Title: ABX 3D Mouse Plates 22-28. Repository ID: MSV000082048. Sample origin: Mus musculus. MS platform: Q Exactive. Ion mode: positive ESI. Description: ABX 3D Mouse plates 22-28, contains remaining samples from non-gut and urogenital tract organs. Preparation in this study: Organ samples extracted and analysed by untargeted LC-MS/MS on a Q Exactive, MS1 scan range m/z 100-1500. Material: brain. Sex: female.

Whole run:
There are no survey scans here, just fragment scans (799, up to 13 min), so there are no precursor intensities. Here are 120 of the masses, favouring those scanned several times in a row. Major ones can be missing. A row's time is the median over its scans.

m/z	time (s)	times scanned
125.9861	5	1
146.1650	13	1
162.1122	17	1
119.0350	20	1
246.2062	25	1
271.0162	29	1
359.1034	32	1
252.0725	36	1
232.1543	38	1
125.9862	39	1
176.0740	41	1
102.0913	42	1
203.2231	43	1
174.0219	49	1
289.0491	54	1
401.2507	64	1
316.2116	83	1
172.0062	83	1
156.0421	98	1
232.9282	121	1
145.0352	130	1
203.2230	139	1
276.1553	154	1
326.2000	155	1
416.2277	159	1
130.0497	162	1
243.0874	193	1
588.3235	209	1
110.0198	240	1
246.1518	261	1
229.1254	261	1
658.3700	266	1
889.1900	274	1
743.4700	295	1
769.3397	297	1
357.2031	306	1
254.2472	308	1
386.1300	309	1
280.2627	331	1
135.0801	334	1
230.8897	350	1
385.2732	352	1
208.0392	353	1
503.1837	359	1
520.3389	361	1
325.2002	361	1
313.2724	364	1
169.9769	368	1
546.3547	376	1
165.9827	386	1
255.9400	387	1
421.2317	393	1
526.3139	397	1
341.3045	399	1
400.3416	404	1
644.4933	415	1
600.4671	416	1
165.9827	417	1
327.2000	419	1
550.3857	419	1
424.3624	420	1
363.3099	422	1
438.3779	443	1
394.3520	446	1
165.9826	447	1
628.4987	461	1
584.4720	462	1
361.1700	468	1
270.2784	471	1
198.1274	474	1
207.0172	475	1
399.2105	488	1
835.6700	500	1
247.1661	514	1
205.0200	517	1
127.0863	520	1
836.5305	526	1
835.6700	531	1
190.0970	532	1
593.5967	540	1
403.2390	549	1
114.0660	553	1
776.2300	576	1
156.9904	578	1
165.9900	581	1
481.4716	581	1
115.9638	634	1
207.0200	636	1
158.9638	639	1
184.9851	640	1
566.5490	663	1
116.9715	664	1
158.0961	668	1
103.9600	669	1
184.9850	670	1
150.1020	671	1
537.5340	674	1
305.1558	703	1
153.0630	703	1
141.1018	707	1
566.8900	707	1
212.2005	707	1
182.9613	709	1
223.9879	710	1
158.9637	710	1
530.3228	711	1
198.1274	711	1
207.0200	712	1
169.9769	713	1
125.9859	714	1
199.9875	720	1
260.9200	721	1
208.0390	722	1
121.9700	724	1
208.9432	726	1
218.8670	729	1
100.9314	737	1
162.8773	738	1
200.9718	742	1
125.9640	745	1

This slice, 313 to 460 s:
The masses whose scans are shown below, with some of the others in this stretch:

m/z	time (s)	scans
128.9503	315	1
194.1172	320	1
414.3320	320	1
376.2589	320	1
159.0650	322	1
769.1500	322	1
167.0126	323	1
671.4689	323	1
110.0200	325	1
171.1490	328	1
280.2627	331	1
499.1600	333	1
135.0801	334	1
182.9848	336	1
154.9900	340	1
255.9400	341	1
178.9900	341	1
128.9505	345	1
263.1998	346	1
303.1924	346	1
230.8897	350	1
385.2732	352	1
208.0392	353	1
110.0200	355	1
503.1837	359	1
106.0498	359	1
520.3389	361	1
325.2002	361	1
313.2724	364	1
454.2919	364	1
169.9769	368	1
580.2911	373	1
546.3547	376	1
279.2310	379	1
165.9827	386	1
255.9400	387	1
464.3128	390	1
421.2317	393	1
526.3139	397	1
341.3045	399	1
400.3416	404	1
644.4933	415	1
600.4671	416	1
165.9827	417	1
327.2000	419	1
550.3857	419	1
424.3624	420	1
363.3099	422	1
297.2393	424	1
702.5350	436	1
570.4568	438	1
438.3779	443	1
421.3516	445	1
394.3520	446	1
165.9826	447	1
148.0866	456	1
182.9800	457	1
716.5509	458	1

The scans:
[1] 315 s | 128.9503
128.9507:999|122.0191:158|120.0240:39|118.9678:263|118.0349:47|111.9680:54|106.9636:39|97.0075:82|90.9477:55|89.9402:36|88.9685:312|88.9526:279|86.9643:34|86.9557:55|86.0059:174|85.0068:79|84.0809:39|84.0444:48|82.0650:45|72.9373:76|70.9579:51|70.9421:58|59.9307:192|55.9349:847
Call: Reads as inorganic or metal-containing ion. Estimated probability 0.80.

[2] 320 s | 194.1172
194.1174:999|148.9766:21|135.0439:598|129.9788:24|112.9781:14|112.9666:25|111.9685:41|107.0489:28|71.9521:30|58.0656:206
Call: The ion is C11H16NO2+. This scan alone may not settle the call. Estimated probability 0.98.
Ranked candidates for C11H16NO2 [M]+:
  (4-carboxyphenyl)methyl-trimethylazanium, C[N+](C)(C)Cc1ccc(C(=O)O)cc1 0.34
  something else 0.66
Peak formulas, by exact mass:
  194.1174 = C11H16NO2+ (precursor)
  135.0439 = C8H7O2+ (C3H9N lost)
  107.0489 = C7H7O+ (C4H9NO lost)
  58.0656 = C3H8N+

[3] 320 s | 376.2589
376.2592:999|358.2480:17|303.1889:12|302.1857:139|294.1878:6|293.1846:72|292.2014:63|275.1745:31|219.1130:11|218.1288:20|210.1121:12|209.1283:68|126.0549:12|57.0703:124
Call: [M+H]+ of C21H33N3O3, probably CC(C)(C)C(=O)Nc1cc(NC(=O)C(C)(C)C)cc(NC(=O)C(C)(C)C)c1. Estimated probability 0.76. Likely class: Benzene and substituted derivatives.
Ranked candidates for C21H33N3O3 [M+H]+:
  CC(C)(C)C(=O)Nc1cc(NC(=O)C(C)(C)C)cc(NC(=O)C(C)(C)C)c1 0.76
  something else 0.24
Peak formulas, by exact mass:
  376.2592 = C21H34N3O3+ (precursor)
  358.2480 = C21H32N3O2+ (H2O lost)
  302.1857 = C17H24N3O2+ (C4H10O lost)
  293.1846 = C16H25N2O3+ (C5H9N lost)
  292.2014 = C16H26N3O2+ (piece *Nc1cc(NC(=O)C(C)(C)C)cc(NC(=O)C(C)(C)C)c1)
  275.1745 = C16H23N2O2+ (piece *c1cc(NC(=O)C(C)(C)C)cc(NC(=O)C(C)(C)C)c1)
  219.1130 = C12H15N2O2+
  218.1288 = C12H16N3O+
  210.1121 = C11H16NO3+
  209.1283 = C11H17N2O2+
  126.0549 = C6H8NO2+
  57.0703 = C4H9+ (piece *C(C)(C)C)

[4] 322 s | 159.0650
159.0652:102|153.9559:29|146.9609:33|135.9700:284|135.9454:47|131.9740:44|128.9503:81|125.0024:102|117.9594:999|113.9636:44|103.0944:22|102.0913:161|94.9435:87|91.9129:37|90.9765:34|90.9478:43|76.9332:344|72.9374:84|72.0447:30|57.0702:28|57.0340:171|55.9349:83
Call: Best ion formula, uncertain: C7H11O4+. This scan alone may not settle the call. Much of the strong signal is not assigned to this ion.

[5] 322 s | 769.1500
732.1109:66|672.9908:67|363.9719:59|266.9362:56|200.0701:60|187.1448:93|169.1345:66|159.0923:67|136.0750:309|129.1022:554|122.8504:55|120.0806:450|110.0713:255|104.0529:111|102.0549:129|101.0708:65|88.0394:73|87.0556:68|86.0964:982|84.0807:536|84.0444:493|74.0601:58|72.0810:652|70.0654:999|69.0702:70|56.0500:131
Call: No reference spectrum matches. No confident formula. Low-mass fragments fit 129.1022 C6H13N2O+, 120.0806 C8H10N+, 110.0713 C5H8N3+, 102.0549 C4H8NO2+, 101.0708 C4H9N2O+, 88.0394 C3H6NO2+, 87.0556 C3H7N2O+, 86.0964 C5H12N+, 84.0807 C5H10N+, 84.0444 C4H6NO+, 74.0601 C3H8NO+, 72.0810 C4H10N+, 70.0654 C4H8N+, 69.0702 C5H9+, 56.0500 C3H6N+. Often a marker: 120.0806 (phenylalanine immonium), 110.0713 (histidine immonium), 86.0964 (leucine or isoleucine immonium); isomers are possible.

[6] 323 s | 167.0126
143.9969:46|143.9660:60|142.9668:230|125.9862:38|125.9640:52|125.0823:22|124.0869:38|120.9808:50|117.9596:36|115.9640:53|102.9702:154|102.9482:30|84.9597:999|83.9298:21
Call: Reads as inorganic or metal-containing ion. Estimated probability 0.80.

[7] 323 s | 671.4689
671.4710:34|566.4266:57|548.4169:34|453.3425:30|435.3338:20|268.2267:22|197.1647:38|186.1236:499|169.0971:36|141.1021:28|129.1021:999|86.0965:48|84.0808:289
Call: Likely formula C33H62N6O8 ([M+H]+, ion C33H63N6O8+). Estimated probability 0.84.
Peak formulas, by exact mass:
  671.4710 = C33H63N6O8+ (precursor)
  566.4266 = C30H56N5O5+
  186.1236 = C8H16N3O2+
  129.1021 = C6H13N2O+
  86.0965 = C5H12N+
  84.0808 = C5H10N+

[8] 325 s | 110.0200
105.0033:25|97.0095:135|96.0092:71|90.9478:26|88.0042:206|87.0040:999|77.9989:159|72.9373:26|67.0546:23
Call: Reads as inorganic or metal-containing ion. Estimated probability 0.91.

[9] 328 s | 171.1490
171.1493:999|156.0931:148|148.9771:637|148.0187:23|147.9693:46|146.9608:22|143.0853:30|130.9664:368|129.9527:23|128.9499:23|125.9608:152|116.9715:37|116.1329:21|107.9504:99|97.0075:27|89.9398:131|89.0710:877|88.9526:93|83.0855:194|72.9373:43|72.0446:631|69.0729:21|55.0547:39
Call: Tentatively 3-Cyclohexyl-1,1-dimethylurea, CN(C)C(=O)NC1CCCCC1 (C9H18N2O, [M+H]+). Estimated probability 0.59.
Ranked candidates for C9H18N2O [M+H]+:
  3-Cyclohexyl-1,1-dimethylurea, CN(C)C(=O)NC1CCCCC1 0.59
  something else 0.41
Peak formulas, by exact mass:
  171.1493 = C9H19N2O+ (precursor)
  89.0710 = C3H9N2O+ (C6H10 lost)
  83.0855 = C6H11+ (C3H8N2O lost)
  72.0446 = C3H6NO+ (C6H13N lost)
  55.0547 = C4H7+

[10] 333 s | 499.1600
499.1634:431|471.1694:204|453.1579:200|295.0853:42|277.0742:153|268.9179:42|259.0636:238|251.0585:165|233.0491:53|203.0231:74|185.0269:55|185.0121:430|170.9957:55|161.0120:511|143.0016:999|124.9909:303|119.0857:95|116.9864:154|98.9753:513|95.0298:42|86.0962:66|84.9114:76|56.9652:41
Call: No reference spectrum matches. No confident formula. Low-mass fragments fit 119.0857 C9H11+, 86.0962 C5H12N+.

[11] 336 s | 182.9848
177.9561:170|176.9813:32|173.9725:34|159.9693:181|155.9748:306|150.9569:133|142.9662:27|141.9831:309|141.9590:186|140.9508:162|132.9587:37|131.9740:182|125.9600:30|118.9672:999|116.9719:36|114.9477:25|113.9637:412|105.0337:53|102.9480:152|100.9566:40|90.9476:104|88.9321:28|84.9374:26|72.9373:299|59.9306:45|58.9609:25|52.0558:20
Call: Reads as inorganic or metal-containing ion. Estimated probability 0.80.

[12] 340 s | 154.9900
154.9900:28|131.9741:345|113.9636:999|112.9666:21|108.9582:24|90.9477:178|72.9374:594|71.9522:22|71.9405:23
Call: Reads as inorganic or metal-containing ion. Estimated probability 0.80.

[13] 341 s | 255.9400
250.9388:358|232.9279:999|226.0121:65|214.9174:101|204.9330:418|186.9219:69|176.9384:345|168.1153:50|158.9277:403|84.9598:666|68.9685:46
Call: Reads as inorganic or metal-containing ion. Estimated probability 0.80.

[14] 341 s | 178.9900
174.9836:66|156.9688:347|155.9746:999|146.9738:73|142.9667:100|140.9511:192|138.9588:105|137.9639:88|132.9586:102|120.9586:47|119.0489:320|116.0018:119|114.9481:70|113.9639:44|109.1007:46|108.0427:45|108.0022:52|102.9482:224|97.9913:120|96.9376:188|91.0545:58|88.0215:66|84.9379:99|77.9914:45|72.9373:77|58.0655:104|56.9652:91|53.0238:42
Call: Reads as inorganic or metal-containing ion. Estimated probability 0.80.

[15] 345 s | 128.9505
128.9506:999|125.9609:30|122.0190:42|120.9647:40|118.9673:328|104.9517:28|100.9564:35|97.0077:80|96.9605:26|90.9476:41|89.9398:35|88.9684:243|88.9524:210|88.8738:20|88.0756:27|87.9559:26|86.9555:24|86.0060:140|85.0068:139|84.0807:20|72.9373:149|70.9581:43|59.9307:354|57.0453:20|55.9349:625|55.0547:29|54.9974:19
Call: Reads as inorganic or metal-containing ion. Estimated probability 0.80.

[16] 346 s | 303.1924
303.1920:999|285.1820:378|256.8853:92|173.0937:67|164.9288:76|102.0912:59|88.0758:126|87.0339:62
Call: Tentatively the lipid FA 17:3;O (C17H28O3, [M+Na]+). This scan alone may not settle the call. Estimated probability 0.53.
Peak formulas, by exact mass:
  303.1920 = C17H28NaO3+ (precursor)
  285.1820 = C17H26NaO2+ (H2O lost)
  173.0937 = C10H14NaO+

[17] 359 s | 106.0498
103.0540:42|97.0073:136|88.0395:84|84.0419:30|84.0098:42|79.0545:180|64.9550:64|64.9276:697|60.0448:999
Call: The ion is C3H8NO3+. Possibly formed in the source.

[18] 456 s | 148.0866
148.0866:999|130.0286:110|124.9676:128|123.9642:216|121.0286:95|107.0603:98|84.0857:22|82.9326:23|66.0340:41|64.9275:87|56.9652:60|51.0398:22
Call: Best ion formula, uncertain: C8H10N3+.

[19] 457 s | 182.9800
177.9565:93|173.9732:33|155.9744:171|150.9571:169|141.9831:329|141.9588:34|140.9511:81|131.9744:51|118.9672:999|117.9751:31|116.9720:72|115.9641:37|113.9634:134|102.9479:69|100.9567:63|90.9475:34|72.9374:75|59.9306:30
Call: Reads as inorganic or metal-containing ion. Estimated probability 0.80.

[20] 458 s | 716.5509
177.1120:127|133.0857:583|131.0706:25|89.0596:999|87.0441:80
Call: Likely formula C36H74O12 ([M+NH4]+, ion C36H78NO12+). Estimated probability 0.76. Likely class: Organooxygen compounds.
Ranked candidates for C36H74O12 [M+NH4]+:
  CCCCCCCCCCCCCCOCCOCCOCCOCCOCCOCCOCCOCCOCCOCCOCCO 0.46
  something else 0.54
Peak formulas, by exact mass:
  177.1120 = C8H17O4+
  133.0857 = C6H13O3+
  89.0596 = C4H9O2+
  87.0441 = C4H7O2+

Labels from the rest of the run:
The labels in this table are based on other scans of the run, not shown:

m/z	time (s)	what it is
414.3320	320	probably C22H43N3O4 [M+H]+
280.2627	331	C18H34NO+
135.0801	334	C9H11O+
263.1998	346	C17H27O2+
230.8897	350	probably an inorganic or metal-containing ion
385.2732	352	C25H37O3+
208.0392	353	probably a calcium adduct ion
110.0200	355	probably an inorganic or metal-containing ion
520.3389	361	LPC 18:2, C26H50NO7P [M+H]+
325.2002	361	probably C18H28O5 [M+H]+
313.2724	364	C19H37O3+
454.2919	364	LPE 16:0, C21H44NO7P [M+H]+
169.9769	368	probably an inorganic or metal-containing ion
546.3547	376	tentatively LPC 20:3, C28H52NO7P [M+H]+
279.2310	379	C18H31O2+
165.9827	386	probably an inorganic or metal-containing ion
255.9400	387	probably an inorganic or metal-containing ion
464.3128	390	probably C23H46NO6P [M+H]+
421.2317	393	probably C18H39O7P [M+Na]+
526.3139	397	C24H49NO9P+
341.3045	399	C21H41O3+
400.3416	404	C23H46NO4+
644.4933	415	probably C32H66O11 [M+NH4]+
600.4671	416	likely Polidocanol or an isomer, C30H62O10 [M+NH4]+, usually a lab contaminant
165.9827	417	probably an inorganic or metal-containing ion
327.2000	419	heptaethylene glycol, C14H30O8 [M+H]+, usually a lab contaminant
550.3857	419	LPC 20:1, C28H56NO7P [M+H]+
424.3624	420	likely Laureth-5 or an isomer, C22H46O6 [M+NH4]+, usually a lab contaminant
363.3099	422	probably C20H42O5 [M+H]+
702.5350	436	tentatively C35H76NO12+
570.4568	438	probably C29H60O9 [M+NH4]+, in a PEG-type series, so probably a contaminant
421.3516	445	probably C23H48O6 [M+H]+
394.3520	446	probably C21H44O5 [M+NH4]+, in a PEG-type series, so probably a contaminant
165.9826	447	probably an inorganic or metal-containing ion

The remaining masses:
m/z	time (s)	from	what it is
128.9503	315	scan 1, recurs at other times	probably an inorganic or metal-containing ion (perhaps background, or a peak's tail)
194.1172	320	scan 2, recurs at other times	probably C11H16NO2+ (perhaps background, or a peak's tail)
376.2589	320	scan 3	likely CC(C)(C)C(=O)Nc1cc(NC(=O)C(C)(C)C)cc(NC(=O)C(C)(C)C)c1, C21H33N3O3 [M+H]+, usually a lab contaminant
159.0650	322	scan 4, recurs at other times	tentatively C7H11O4+ (the spectrum may be mixed) (perhaps background, or a peak's tail)
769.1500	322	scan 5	no label
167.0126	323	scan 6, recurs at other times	probably an inorganic or metal-containing ion (perhaps background, or a peak's tail)
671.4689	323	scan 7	probably C33H62N6O8 [M+H]+
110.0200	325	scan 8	probably an inorganic or metal-containing ion
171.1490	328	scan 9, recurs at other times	tentatively 3-Cyclohexyl-1,1-dimethylurea, C9H18N2O [M+H]+ (perhaps background, or a peak's tail)
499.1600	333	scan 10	no label
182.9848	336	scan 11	probably an inorganic or metal-containing ion
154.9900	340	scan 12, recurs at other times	probably an inorganic or metal-containing ion (perhaps background, or a peak's tail)
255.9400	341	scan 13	probably an inorganic or metal-containing ion
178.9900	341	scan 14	probably an inorganic or metal-containing ion
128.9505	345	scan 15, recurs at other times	probably an inorganic or metal-containing ion (perhaps background, or a peak's tail)
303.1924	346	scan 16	tentatively FA 17:3;O, C17H28O3 [M+Na]+
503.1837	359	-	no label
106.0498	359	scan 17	probably C3H8NO3+
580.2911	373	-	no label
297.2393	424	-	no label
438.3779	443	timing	probably [M+NH4]+ of the molecule that gives 421.3516 (C23H48O6)
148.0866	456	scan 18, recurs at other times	tentatively C8H10N3+ (perhaps background, or a peak's tail)
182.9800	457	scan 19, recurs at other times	probably an inorganic or metal-containing ion (perhaps background, or a peak's tail)
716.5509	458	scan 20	probably C36H74O12 [M+NH4]+, in a PEG-type series, so probably a contaminant

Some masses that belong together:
- At 445 s, 2 masses probably come from one molecule, C23H48O6: 421.3516 [M+H]+ and 438.3779 [M+NH4]+.